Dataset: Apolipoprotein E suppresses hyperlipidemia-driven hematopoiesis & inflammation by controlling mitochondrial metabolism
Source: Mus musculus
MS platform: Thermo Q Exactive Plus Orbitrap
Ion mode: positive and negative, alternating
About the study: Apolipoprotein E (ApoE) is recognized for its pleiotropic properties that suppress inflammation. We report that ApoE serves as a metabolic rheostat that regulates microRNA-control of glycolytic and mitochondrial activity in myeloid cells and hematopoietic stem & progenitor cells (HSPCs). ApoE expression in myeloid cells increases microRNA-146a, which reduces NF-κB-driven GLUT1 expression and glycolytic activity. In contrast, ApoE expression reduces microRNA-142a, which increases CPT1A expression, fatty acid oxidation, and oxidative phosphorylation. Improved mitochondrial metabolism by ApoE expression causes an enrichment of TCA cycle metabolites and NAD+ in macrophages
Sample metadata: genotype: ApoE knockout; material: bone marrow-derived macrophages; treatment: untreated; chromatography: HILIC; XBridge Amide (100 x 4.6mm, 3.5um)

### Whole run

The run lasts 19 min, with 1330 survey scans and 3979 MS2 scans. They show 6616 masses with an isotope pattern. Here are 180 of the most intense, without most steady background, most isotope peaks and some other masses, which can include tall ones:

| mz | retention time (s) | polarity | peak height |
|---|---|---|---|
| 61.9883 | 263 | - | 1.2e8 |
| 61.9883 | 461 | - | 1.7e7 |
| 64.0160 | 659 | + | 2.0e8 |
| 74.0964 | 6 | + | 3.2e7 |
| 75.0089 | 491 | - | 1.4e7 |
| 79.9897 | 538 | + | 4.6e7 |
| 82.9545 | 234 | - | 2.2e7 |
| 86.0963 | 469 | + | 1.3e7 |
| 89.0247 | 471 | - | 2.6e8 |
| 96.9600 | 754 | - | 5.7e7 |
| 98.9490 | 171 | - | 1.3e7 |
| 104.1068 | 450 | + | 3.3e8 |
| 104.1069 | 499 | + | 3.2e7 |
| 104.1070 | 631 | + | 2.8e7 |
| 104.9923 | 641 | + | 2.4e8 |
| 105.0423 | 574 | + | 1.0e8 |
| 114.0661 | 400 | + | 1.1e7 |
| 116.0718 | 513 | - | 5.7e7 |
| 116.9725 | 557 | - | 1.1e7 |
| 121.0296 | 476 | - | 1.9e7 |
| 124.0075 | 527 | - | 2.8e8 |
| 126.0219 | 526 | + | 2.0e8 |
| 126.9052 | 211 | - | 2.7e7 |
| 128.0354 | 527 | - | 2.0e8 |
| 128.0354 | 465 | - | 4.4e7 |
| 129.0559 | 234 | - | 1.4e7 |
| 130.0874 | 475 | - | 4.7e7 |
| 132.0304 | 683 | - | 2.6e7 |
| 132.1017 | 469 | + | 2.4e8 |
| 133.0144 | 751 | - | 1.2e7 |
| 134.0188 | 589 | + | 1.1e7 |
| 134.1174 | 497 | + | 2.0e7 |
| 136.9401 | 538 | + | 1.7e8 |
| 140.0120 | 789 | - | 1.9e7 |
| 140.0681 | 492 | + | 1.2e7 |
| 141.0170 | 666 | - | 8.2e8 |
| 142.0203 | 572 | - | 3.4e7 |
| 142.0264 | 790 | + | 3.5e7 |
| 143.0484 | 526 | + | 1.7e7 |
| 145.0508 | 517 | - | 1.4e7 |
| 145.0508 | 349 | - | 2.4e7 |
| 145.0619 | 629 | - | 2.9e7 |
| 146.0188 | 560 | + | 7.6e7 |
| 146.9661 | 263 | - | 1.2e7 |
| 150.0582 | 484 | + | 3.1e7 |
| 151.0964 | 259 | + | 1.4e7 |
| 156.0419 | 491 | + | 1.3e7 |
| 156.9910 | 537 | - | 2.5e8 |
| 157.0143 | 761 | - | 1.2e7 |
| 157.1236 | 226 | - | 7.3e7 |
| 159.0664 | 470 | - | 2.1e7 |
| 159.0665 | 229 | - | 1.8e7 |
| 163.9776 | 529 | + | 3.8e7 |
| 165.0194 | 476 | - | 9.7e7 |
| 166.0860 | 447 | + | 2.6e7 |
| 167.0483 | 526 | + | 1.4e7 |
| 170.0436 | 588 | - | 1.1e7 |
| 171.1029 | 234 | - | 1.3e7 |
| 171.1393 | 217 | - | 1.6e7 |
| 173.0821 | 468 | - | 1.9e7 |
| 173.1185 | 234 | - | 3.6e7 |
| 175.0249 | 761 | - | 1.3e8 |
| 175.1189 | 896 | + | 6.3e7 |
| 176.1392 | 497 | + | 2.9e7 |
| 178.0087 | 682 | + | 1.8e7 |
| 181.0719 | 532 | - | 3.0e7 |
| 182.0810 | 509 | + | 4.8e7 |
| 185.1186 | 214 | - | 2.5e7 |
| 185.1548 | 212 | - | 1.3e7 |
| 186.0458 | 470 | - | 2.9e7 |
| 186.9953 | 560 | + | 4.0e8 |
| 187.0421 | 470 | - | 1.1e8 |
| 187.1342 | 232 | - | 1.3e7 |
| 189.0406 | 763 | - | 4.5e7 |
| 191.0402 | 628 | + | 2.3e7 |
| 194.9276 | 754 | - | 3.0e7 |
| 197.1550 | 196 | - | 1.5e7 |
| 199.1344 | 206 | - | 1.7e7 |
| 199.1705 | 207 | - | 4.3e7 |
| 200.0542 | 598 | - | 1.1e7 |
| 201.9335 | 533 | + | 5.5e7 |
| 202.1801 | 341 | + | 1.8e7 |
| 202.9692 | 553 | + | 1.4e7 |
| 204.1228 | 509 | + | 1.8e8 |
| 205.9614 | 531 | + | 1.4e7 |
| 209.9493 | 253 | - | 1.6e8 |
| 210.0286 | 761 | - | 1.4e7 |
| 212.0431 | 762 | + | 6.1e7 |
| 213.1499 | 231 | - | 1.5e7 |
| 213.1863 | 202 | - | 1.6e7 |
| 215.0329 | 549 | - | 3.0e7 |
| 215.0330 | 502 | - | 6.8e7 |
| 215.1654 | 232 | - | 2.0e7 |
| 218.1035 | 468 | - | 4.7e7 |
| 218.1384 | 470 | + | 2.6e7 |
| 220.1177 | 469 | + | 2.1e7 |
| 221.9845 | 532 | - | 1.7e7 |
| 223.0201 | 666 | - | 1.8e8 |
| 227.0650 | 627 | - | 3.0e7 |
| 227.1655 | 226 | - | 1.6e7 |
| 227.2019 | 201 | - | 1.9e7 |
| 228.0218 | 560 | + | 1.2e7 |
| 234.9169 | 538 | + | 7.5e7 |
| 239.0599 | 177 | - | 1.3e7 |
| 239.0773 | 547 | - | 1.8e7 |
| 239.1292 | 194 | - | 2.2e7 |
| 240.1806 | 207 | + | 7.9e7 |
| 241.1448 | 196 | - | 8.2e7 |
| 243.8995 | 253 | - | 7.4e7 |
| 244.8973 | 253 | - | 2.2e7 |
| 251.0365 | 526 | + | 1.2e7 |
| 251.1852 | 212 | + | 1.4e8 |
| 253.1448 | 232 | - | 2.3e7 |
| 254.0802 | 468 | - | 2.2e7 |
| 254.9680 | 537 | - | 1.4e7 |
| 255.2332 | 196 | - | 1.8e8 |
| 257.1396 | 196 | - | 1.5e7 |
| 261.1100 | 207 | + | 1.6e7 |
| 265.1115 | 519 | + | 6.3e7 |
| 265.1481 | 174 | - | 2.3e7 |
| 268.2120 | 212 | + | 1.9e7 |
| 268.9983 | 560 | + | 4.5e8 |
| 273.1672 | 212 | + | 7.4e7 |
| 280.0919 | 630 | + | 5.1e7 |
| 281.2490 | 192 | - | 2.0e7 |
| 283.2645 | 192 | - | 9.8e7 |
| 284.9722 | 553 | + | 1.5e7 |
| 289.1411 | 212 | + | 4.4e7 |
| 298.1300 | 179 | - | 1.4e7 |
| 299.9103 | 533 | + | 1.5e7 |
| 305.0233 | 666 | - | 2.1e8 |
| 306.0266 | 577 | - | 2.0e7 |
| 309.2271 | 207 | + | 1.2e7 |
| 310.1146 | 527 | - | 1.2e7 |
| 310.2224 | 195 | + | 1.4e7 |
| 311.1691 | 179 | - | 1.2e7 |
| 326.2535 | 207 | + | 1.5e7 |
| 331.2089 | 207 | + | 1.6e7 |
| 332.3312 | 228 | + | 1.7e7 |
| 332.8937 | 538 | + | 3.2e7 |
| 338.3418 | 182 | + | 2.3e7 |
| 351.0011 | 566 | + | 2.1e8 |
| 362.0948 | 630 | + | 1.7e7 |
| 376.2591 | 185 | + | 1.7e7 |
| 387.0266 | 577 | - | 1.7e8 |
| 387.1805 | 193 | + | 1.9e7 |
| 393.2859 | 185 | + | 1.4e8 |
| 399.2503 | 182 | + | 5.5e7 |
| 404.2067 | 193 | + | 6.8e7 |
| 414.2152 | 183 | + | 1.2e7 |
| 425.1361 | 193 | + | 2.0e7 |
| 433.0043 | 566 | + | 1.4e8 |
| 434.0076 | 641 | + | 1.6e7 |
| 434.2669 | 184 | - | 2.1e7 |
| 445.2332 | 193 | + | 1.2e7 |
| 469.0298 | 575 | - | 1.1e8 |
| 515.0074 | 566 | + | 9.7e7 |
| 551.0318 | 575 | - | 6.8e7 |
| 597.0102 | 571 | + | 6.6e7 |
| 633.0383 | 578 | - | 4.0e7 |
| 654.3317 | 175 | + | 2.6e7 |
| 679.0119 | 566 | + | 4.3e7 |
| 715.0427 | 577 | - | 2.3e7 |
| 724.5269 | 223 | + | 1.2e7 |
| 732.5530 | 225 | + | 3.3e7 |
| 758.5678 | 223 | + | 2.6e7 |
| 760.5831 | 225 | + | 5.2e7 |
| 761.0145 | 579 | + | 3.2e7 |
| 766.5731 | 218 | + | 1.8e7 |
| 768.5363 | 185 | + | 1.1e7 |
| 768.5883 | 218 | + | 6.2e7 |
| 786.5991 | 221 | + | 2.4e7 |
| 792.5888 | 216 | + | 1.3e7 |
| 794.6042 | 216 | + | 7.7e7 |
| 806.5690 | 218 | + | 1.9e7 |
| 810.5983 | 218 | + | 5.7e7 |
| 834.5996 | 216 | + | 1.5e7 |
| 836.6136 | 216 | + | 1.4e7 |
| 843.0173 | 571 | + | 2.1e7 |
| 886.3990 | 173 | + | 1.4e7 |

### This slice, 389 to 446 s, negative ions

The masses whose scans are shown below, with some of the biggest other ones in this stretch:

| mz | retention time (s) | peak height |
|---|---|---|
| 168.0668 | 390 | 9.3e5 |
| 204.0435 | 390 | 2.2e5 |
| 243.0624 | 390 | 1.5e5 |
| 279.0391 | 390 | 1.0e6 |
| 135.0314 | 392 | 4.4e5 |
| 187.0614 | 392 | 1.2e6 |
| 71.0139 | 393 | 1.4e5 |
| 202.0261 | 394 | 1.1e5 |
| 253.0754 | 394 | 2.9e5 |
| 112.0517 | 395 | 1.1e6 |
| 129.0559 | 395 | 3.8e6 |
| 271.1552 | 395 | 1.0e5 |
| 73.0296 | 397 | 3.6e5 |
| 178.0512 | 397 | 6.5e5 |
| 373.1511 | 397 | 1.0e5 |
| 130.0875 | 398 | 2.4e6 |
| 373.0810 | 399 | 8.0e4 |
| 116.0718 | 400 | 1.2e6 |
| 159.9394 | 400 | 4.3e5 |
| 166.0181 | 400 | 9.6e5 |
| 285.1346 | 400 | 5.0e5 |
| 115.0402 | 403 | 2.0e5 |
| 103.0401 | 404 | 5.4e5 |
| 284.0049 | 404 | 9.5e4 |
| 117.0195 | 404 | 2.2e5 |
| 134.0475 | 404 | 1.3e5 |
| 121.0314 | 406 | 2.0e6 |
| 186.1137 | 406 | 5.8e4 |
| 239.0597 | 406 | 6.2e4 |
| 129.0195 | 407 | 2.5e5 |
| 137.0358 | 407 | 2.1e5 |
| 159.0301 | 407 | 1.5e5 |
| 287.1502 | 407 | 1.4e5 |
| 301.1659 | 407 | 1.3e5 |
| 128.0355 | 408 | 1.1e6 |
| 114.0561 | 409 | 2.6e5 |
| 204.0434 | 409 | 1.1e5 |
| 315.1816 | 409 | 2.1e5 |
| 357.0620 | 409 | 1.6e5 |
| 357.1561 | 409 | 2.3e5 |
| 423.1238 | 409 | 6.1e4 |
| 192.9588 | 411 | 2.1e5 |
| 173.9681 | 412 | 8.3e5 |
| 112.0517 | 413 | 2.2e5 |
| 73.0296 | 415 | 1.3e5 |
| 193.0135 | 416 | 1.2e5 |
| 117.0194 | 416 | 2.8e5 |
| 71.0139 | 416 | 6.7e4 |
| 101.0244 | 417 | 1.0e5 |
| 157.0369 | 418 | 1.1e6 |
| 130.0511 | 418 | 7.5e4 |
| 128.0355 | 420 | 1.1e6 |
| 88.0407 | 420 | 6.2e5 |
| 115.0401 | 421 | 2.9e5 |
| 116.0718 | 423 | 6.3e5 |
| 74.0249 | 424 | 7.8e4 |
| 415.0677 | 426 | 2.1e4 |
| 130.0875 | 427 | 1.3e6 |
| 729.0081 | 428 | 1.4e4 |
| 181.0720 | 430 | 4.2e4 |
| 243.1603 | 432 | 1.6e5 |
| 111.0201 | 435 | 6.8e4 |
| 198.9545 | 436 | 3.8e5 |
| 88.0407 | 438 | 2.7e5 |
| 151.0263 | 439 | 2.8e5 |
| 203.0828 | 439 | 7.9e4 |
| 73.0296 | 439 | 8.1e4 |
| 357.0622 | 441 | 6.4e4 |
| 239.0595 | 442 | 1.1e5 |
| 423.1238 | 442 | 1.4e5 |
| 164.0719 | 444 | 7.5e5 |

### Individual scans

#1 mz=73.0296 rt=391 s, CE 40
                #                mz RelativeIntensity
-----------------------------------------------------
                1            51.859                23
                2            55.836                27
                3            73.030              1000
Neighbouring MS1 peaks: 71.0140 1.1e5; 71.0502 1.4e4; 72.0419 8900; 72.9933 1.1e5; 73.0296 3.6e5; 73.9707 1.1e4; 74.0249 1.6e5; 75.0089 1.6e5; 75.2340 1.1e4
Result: Ion formula probably C3H5O2-. A better scan would help confirm this.

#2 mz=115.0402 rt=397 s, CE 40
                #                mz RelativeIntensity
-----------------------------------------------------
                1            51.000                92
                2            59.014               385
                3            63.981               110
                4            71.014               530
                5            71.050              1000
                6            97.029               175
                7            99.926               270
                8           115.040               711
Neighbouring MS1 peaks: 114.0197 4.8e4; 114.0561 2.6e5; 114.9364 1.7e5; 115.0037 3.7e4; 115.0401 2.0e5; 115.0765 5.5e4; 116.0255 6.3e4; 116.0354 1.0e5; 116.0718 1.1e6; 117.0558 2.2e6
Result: Ion formula C5H7O3-; adduct and structure open.
Fragment ions:
- 115.040 C5H7O3- precursor
- 97.029 C5H5O2- loss of H2O
- 71.050 C4H7O- loss of CO2
- 71.014 C3H3O2- loss of C2H4O
- 59.014 C2H3O2- loss of C3H4O

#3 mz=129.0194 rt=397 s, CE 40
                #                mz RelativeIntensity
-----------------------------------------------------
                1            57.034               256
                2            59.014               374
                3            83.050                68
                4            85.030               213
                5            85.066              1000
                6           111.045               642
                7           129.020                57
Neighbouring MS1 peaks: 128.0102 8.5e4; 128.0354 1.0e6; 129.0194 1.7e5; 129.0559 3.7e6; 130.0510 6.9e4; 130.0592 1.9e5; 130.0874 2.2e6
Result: C5H5O4-; most likely C5H6O4 as [M-H]-. No structure assigned. The spectrum may be mixed.

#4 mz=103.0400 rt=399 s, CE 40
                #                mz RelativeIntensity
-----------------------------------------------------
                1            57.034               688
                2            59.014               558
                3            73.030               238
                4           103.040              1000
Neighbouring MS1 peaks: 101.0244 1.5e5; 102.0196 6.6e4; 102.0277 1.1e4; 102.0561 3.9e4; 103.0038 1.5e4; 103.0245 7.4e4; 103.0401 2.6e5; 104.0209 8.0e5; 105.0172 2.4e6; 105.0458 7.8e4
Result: Ion formula C4H7O3-; adduct and structure open.
Fragment ions:
- 103.040 C4H7O3- precursor
- 73.030 C3H5O2- loss of CH2O
- 59.014 C2H3O2- loss of C2H4O
- 57.034 C3H5O- loss of CH2O2

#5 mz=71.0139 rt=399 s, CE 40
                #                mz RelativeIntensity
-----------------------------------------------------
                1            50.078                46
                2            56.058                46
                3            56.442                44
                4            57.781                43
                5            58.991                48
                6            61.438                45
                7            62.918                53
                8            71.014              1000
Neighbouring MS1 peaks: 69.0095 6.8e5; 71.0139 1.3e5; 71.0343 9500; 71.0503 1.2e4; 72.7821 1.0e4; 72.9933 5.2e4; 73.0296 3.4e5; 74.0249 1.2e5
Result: Ion formula C3H3O2-; adduct and structure open.

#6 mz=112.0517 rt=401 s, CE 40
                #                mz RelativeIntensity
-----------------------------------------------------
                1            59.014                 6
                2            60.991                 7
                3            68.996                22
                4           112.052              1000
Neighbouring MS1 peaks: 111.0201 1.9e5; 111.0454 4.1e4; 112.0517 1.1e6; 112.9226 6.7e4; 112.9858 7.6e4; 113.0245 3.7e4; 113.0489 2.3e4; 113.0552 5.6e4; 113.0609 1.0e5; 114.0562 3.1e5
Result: Ion formula probably C4H6N3O-.

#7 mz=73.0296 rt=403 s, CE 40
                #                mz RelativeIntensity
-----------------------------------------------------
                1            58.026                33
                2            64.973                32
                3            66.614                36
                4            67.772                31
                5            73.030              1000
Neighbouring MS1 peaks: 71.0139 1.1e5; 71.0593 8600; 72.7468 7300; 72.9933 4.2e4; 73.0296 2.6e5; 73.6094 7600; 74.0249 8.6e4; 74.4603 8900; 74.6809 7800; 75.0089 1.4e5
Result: Ion formula probably C3H5O2-. A better scan would help confirm this.

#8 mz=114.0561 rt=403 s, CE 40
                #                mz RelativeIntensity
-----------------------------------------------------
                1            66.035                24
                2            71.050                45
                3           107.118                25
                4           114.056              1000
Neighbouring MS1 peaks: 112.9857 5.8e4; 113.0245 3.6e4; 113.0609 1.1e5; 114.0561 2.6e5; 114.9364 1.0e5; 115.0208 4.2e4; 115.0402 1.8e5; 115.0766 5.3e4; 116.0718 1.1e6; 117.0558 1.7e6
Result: Ion formula C5H8NO2-; adduct and structure open.
Fragment ions:
- 114.056 C5H8NO2- precursor
- 71.050 C4H7O- loss of HNCO
- 66.035 C4H4N- loss of CH4O2

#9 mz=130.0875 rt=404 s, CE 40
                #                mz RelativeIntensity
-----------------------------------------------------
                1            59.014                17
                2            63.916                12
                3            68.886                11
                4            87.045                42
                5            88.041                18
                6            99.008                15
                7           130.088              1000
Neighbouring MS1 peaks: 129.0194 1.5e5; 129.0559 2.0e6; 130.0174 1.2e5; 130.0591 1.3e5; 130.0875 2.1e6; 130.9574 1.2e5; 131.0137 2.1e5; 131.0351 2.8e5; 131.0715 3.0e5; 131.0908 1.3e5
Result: Ion formula C6H12NO2-; adduct and structure open. Likely class: Carboxylic acids and derivatives.
Fragment ions:
- 130.088 C6H12NO2- precursor
- 88.041 C3H6NO2- loss of C3H6
- 87.045 C4H7O2- loss of C2H5N
- 59.014 C2H3O2- loss of C4H9N

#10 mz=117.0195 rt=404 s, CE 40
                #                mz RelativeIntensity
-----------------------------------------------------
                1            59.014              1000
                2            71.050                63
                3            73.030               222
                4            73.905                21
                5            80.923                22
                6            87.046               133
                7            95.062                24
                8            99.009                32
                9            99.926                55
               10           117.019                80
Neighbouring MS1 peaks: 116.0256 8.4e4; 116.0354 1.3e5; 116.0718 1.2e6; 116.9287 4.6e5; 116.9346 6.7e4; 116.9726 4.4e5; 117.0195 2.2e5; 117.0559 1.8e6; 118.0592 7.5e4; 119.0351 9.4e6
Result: Ion formula C4H5O4-; adduct and structure open.
Fragment ions:
- 117.019 C4H5O4- precursor
- 73.030 C3H5O2- loss of CO2
- 59.014 C2H3O2- loss of C2H2O2

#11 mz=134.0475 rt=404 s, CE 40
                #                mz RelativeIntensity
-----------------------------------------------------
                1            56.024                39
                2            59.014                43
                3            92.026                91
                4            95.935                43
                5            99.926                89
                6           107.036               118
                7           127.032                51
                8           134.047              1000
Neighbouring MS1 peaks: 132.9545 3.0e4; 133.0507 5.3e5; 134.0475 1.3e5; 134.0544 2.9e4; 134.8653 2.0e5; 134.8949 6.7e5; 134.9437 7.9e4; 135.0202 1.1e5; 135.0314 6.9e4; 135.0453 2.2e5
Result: Ion formula probably C5H4N5-. A better scan would help confirm this.

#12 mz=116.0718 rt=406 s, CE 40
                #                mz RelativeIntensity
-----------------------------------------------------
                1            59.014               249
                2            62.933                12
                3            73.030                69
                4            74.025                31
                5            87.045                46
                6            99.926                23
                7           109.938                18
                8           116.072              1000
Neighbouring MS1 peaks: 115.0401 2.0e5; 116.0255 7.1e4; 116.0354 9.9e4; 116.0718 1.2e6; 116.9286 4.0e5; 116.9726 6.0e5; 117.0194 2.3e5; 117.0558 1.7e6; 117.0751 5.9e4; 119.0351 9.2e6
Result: Ion formula C5H10NO2-; adduct and structure open. Likely class: Carboxylic acids and derivatives.
Fragment ions:
- 116.072 C5H10NO2- precursor
- 87.045 C4H7O2- loss of CH3N
- 74.025 C2H4NO2- loss of C3H6
- 73.030 C3H5O2- loss of C2H5N
- 59.014 C2H3O2- loss of C3H7N

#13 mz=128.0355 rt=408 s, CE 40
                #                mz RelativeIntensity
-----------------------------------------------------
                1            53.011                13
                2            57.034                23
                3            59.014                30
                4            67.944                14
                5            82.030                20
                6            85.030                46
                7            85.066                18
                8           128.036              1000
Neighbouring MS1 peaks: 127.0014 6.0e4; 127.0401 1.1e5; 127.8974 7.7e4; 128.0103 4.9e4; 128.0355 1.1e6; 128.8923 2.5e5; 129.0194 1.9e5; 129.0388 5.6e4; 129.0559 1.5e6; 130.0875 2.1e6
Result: Ion formula C5H6NO3-; adduct and structure open.
Fragment ions:
- 128.036 C5H6NO3- precursor
- 85.030 C4H5O2- loss of HNCO
- 82.030 C4H4NO- loss of CH2O2
- 59.014 C2H3O2- loss of C3H3NO
- 57.034 C3H5O- loss of C2HNO2

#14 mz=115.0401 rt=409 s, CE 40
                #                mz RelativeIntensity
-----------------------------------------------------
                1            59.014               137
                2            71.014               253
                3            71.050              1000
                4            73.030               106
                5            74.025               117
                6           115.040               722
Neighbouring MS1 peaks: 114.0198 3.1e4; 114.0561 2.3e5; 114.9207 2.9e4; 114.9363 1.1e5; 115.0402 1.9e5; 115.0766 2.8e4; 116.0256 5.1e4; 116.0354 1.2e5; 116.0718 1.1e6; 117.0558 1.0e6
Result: Ion formula C5H7O3-; adduct and structure open.
Fragment ions:
- 115.040 C5H7O3- precursor
- 73.030 C3H5O2- loss of C2H2O
- 71.050 C4H7O- loss of CO2
- 71.014 C3H3O2- loss of C2H4O
- 59.014 C2H3O2- loss of C3H4O

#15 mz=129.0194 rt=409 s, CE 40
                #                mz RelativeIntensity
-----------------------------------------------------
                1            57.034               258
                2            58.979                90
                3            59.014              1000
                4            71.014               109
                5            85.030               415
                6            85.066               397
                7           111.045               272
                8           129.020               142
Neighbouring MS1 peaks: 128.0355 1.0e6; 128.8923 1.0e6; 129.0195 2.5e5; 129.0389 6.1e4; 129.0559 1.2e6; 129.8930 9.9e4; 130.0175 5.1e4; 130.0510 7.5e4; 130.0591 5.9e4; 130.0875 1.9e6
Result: C5H5O4-; most likely C5H6O4 as [M-H]-. No structure assigned.
Fragment ions:
- 129.020 C5H5O4- precursor
- 85.030 C4H5O2- loss of CO2
- 71.014 C3H3O2- loss of C2H2O2
- 59.014 C2H3O2- loss of C3H2O2
- 57.034 C3H5O- loss of C2O3
Structure candidates for C5H6O4 [M-H]-, most likely first:
- Itaconic acid, C=C(CC(=O)O)C(=O)O, p=0.47
- Acetylpyruvic acid, CC(=O)CC(=O)C(=O)O, p=0.09
- 3-hydroxy-3-methyloxolane-2,5-dione, CC1(O)CC(=O)OC1=O, p=0.04
- O=C1CCC(C(=O)O)O1, p=0.04
- none of these, p=0.36

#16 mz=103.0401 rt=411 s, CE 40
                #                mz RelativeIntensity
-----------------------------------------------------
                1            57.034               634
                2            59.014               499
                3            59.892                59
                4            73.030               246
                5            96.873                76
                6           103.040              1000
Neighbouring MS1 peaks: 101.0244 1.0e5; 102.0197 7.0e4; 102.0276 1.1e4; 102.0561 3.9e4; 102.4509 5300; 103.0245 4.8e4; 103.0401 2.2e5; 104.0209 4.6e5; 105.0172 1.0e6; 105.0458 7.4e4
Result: Ion formula C4H7O3-; adduct and structure open.
Fragment ions:
- 103.040 C4H7O3- precursor
- 73.030 C3H5O2- loss of CH2O
- 59.014 C2H3O2- loss of C2H4O
- 57.034 C3H5O- loss of CH2O2

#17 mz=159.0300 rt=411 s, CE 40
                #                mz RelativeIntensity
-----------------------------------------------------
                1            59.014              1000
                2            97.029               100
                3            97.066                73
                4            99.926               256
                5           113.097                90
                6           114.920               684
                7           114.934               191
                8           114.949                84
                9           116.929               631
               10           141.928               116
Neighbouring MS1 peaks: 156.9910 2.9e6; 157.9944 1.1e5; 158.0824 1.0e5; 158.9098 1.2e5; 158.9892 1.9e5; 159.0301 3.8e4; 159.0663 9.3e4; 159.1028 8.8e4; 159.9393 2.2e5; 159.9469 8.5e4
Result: Ion formula C6H7O5-; adduct and structure open. Some main peaks are unassigned, so the spectrum may be mixed. The spectrum may be mixed.

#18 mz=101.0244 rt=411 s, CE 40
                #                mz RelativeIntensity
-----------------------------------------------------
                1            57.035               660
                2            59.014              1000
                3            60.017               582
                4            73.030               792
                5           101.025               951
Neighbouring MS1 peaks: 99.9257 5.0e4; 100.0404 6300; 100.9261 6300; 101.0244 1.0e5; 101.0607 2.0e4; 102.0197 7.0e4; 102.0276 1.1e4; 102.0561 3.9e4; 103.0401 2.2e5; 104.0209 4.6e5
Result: Ion formula C4H5O3-; adduct and structure open.
Fragment ions:
- 101.025 C4H5O3- precursor
- 73.030 C3H5O2- loss of CO
- 59.014 C2H3O2- loss of C2H2O
- 57.035 C3H5O- loss of CO2

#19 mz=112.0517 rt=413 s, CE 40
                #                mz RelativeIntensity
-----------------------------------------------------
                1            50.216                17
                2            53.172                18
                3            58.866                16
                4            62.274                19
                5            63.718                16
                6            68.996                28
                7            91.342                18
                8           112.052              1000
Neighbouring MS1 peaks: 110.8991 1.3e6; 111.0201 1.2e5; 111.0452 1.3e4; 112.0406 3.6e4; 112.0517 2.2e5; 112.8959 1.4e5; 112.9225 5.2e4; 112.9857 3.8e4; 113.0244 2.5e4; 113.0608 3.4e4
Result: Ion formula probably C4H6N3O-. A better scan would help confirm this.

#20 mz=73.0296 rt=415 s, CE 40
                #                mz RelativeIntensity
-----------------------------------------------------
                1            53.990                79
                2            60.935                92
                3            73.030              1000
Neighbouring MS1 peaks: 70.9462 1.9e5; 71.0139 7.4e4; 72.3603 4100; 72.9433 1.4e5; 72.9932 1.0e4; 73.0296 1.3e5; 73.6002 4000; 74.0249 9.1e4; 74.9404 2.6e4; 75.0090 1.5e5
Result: Ion formula probably C3H5O2-. A better scan would help confirm this. The spectrum may be mixed.

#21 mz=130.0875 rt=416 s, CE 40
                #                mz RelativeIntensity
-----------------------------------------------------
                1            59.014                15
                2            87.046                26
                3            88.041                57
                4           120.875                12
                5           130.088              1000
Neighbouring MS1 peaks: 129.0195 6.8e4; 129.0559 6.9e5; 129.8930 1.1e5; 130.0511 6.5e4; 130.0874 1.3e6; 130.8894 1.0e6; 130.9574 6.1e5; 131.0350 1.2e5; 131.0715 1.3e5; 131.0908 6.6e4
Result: Ion formula C6H12NO2-; adduct and structure open.
Fragment ions:
- 130.088 C6H12NO2- precursor
- 88.041 C3H6NO2- loss of C3H6
- 87.046 C4H7O2- loss of C2H5N
- 59.014 C2H3O2- loss of C4H9N

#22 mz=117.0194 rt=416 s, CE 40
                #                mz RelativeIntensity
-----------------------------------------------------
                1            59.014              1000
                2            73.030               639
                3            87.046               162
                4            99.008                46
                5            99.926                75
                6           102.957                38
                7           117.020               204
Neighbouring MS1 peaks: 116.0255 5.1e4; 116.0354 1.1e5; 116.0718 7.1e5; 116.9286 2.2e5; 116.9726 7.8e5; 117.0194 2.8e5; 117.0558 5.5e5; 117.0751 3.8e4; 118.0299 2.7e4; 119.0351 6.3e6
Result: Ion formula C4H5O4-; adduct and structure open.
Fragment ions:
- 117.020 C4H5O4- precursor
- 99.008 C4H3O3- loss of H2O
- 73.030 C3H5O2- loss of CO2
- 59.014 C2H3O2- loss of C2H2O2

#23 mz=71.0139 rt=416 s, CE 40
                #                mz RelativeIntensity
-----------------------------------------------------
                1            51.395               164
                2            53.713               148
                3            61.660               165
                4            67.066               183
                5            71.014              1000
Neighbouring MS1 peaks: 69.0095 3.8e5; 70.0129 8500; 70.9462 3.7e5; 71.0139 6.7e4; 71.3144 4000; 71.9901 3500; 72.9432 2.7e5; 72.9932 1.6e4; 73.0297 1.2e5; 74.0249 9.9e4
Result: Ion formula C3H3O2-; adduct and structure open. A better scan would help confirm this. The spectrum may be mixed.

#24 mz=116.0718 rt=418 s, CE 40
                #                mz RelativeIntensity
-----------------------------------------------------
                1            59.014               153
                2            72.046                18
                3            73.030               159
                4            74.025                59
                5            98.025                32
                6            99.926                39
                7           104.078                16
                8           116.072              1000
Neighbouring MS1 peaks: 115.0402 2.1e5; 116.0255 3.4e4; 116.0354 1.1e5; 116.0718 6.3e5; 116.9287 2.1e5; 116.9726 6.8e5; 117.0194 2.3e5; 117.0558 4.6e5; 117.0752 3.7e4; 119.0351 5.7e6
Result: Ion formula C5H10NO2-; adduct and structure open. Likely class: Carboxylic acids and derivatives.
Fragment ions:
- 116.072 C5H10NO2- precursor
- 74.025 C2H4NO2- loss of C3H6
- 73.030 C3H5O2- loss of C2H5N
- 72.046 C3H6NO- loss of C2H4O
- 59.014 C2H3O2- loss of C3H7N

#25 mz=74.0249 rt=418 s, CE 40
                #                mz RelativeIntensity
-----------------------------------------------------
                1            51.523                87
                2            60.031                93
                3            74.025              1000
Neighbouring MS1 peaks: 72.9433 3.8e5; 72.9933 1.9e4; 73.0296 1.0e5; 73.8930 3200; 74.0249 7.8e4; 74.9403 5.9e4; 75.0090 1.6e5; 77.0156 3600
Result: Ion formula C2H4NO2-; adduct and structure open. A better scan would help confirm this.

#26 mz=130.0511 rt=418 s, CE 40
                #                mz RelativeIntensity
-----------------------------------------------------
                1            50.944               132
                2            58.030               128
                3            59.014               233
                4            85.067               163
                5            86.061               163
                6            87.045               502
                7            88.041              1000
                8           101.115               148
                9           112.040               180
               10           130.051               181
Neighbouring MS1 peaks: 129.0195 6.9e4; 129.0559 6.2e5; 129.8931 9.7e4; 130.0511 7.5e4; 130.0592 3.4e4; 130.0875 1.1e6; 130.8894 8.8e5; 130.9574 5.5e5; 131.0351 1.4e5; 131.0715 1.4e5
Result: Ion formula C5H8NO3-; adduct and structure open. Likely class: Carboxylic acids and derivatives. A better scan would help confirm this. The spectrum may be mixed.
Fragment ions:
- 130.051 C5H8NO3- precursor
- 112.040 C5H6NO2- loss of H2O
- 88.041 C3H6NO2- loss of C2H2O
- 87.045 C4H7O2- loss of HNCO
- 86.061 C4H8NO- loss of CO2
- 59.014 C2H3O2- loss of C3H5NO
- 58.030 C2H4NO- loss of C3H4O2

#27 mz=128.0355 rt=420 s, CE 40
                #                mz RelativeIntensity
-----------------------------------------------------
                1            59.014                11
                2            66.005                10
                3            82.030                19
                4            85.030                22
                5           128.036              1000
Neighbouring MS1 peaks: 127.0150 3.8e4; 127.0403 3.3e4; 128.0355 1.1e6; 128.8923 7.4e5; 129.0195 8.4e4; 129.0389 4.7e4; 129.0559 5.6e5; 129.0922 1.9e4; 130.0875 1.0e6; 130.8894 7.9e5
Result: Ion formula C5H6NO3-; adduct and structure open.
Fragment ions:
- 128.036 C5H6NO3- precursor
- 85.030 C4H5O2- loss of HNCO
- 82.030 C4H4NO- loss of CH2O2
- 59.014 C2H3O2- loss of C3H3NO

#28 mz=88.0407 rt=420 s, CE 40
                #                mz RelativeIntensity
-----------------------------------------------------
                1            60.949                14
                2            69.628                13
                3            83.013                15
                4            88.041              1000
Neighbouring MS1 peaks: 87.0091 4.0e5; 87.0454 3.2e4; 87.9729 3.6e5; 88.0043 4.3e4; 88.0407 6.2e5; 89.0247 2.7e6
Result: Ion formula probably C3H6NO2-. A better scan would help confirm this.

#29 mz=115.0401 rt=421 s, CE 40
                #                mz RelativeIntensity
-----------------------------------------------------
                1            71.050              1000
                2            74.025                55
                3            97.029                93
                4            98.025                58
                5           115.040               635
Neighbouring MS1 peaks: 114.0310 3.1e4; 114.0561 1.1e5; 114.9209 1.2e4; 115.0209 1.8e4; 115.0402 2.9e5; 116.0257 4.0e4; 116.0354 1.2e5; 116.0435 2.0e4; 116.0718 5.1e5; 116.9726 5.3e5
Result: Ion formula C5H7O3-; adduct and structure open.
Fragment ions:
- 115.040 C5H7O3- precursor
- 97.029 C5H5O2- loss of H2O
- 71.050 C4H7O- loss of CO2

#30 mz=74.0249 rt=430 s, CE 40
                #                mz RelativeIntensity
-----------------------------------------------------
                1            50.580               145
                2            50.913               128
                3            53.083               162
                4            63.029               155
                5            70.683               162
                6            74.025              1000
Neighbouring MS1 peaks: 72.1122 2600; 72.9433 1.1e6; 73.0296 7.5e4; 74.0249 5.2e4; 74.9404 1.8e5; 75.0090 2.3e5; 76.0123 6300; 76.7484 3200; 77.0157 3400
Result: Ion formula probably C2H4NO2-.

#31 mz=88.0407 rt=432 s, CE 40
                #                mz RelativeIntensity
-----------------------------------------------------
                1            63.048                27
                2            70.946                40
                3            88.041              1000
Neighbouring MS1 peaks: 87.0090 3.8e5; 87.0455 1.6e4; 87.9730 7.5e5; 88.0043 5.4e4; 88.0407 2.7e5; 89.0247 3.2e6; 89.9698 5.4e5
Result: Ion formula probably C3H6NO2-. A better scan would help confirm this. The spectrum may be mixed.

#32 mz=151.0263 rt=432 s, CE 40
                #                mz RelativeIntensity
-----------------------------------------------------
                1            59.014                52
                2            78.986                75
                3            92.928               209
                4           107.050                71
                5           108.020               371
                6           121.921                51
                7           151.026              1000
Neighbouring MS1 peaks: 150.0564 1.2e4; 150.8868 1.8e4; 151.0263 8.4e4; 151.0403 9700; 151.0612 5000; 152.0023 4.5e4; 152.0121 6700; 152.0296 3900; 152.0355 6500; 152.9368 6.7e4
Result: Ion formula C5H3N4O2-; adduct and structure open.

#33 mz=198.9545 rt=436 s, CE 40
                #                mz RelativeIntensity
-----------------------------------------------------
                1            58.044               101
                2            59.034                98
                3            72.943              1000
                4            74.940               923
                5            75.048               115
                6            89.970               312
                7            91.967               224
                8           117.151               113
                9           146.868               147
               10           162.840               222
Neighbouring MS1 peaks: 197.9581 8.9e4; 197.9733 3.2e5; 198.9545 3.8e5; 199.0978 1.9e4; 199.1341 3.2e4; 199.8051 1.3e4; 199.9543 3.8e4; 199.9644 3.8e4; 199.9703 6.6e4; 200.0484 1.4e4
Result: Reads as inorganic or metal-containing ion.

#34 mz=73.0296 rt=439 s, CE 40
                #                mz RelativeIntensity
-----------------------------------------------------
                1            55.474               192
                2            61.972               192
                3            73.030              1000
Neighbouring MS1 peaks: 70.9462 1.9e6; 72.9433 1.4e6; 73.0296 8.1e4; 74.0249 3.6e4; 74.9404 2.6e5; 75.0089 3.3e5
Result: Ion formula probably C3H5O2-. A better scan would help confirm this. The spectrum may be mixed.

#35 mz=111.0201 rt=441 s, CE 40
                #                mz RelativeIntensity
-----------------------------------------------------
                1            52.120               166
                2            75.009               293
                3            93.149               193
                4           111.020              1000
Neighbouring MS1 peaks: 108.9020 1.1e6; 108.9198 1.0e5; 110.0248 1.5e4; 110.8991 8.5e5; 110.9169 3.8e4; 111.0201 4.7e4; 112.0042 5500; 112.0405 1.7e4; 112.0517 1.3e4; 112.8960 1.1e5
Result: Ion formula C4H3N2O2-; adduct and structure open. A better scan would help confirm this. The spectrum may be mixed.

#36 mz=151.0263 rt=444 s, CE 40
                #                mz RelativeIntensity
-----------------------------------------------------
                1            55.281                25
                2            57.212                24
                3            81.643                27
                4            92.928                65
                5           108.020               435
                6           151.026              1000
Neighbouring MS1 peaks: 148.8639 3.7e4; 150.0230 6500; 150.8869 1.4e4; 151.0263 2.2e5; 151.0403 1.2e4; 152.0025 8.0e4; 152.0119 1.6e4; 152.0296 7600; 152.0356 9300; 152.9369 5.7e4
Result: Ion formula C5H3N4O2-; adduct and structure open.
Fragment ions:
- 151.026 C5H3N4O2- precursor
- 108.020 C4H2N3O- loss of HNCO

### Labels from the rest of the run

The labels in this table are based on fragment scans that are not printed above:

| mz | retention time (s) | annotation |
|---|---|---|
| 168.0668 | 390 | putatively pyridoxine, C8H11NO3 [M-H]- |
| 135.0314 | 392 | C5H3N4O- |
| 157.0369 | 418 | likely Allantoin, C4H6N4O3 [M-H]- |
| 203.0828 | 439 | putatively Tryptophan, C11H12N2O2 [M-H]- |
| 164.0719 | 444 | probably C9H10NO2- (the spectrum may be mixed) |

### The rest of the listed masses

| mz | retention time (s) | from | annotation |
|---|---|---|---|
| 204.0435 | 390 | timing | probably [M+Cl]- of the molecule that gives 168.0668 (putatively pyridoxine) |
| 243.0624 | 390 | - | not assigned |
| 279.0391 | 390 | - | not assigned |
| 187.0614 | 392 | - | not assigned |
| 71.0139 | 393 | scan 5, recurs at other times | probably C3H3O2- (perhaps background, or a peak's tail) |
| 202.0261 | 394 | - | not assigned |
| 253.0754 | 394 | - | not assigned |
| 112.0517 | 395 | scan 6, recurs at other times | tentatively C4H6N3O- (perhaps background, or a peak's tail) |
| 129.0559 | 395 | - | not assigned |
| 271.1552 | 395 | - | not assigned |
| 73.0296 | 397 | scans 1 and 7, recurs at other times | tentatively C3H5O2- (perhaps background, or a peak's tail) |
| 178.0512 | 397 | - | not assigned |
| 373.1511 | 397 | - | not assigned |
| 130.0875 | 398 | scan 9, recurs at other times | C6H12NO2- (perhaps background, or a peak's tail) |
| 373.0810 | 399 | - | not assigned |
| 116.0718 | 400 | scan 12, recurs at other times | C5H10NO2- (perhaps background, or a peak's tail) |
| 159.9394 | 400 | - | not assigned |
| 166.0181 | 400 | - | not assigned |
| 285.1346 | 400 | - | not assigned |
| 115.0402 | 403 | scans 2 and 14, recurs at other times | C5H7O3- (perhaps background, or a peak's tail) |
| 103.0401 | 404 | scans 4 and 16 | C4H7O3- |
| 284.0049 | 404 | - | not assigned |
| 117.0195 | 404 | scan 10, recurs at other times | C4H5O4- (perhaps background, or a peak's tail) |
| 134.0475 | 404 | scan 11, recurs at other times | tentatively C5H4N5- (perhaps background, or a peak's tail) |
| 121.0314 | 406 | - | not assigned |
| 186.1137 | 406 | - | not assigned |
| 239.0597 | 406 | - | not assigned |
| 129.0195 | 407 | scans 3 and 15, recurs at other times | probably C5H6O4 [M-H]- (the spectrum may be mixed) (perhaps background, or a peak's tail) |
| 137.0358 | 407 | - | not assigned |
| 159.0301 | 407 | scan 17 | probably C6H7O5- (the spectrum may be mixed) |
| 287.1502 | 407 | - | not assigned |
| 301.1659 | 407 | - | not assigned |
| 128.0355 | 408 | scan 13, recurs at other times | C5H6NO3- (perhaps background, or a peak's tail) |
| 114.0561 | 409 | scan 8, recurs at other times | C5H8NO2- (perhaps background, or a peak's tail) |
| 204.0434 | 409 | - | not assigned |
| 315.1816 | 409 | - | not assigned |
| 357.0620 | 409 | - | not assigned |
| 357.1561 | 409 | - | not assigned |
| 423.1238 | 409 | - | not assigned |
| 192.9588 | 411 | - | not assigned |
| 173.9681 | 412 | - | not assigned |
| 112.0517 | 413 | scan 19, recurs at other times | tentatively C4H6N3O- (perhaps background, or a peak's tail) |
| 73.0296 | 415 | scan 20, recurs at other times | tentatively C3H5O2- (the spectrum may be mixed) (perhaps background, or a peak's tail) |
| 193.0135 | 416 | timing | probably [M+Cl]- of the molecule that gives 157.0369 (likely Allantoin) |
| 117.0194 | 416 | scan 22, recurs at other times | C4H5O4- (perhaps background, or a peak's tail) |
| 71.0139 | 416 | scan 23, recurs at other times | probably C3H3O2- (the spectrum may be mixed) (perhaps background, or a peak's tail) |
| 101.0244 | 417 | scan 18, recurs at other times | C4H5O3- (perhaps background, or a peak's tail) |
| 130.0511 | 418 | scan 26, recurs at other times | probably C5H8NO3- (the spectrum may be mixed) (perhaps background, or a peak's tail) |
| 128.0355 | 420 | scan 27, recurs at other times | C5H6NO3- (perhaps background, or a peak's tail) |
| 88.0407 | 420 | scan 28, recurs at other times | tentatively C3H6NO2- (perhaps background, or a peak's tail) |
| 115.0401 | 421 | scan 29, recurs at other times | C5H7O3- (perhaps background, or a peak's tail) |
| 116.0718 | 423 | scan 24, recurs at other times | C5H10NO2- (perhaps background, or a peak's tail) |
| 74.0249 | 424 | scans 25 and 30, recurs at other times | probably C2H4NO2- (perhaps background, or a peak's tail) |
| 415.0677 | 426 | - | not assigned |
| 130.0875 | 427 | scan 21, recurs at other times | C6H12NO2- (perhaps background, or a peak's tail) |
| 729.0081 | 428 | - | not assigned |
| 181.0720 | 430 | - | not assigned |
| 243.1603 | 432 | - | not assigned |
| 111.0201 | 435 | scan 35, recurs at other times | probably C4H3N2O2- (the spectrum may be mixed) (perhaps background, or a peak's tail) |
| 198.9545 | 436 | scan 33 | probably an inorganic or metal-containing ion |
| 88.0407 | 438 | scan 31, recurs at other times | tentatively C3H6NO2- (the spectrum may be mixed) (perhaps background, or a peak's tail) |
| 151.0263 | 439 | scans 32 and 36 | probably C5H3N4O2- |
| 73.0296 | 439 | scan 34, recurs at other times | tentatively C3H5O2- (the spectrum may be mixed) (perhaps background, or a peak's tail) |
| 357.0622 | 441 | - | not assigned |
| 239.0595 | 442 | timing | probably [M+Cl]- of the molecule that gives 203.0828 (putatively Tryptophan) |
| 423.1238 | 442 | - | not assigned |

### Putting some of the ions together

- At 390 s, 2 masses probably come from one molecule, putatively pyridoxine (C8H11NO3): 168.0668 [M-H]- and 204.0435 [M+Cl]-.
- At 418 s, 2 masses probably come from one molecule, likely Allantoin (C4H6N4O3): 157.0369 [M-H]- and 193.0135 [M+Cl]-.
- At 439 s, 2 masses probably come from one molecule, putatively Tryptophan (C11H12N2O2): 203.0828 [M-H]- and 239.0595 [M+Cl]-.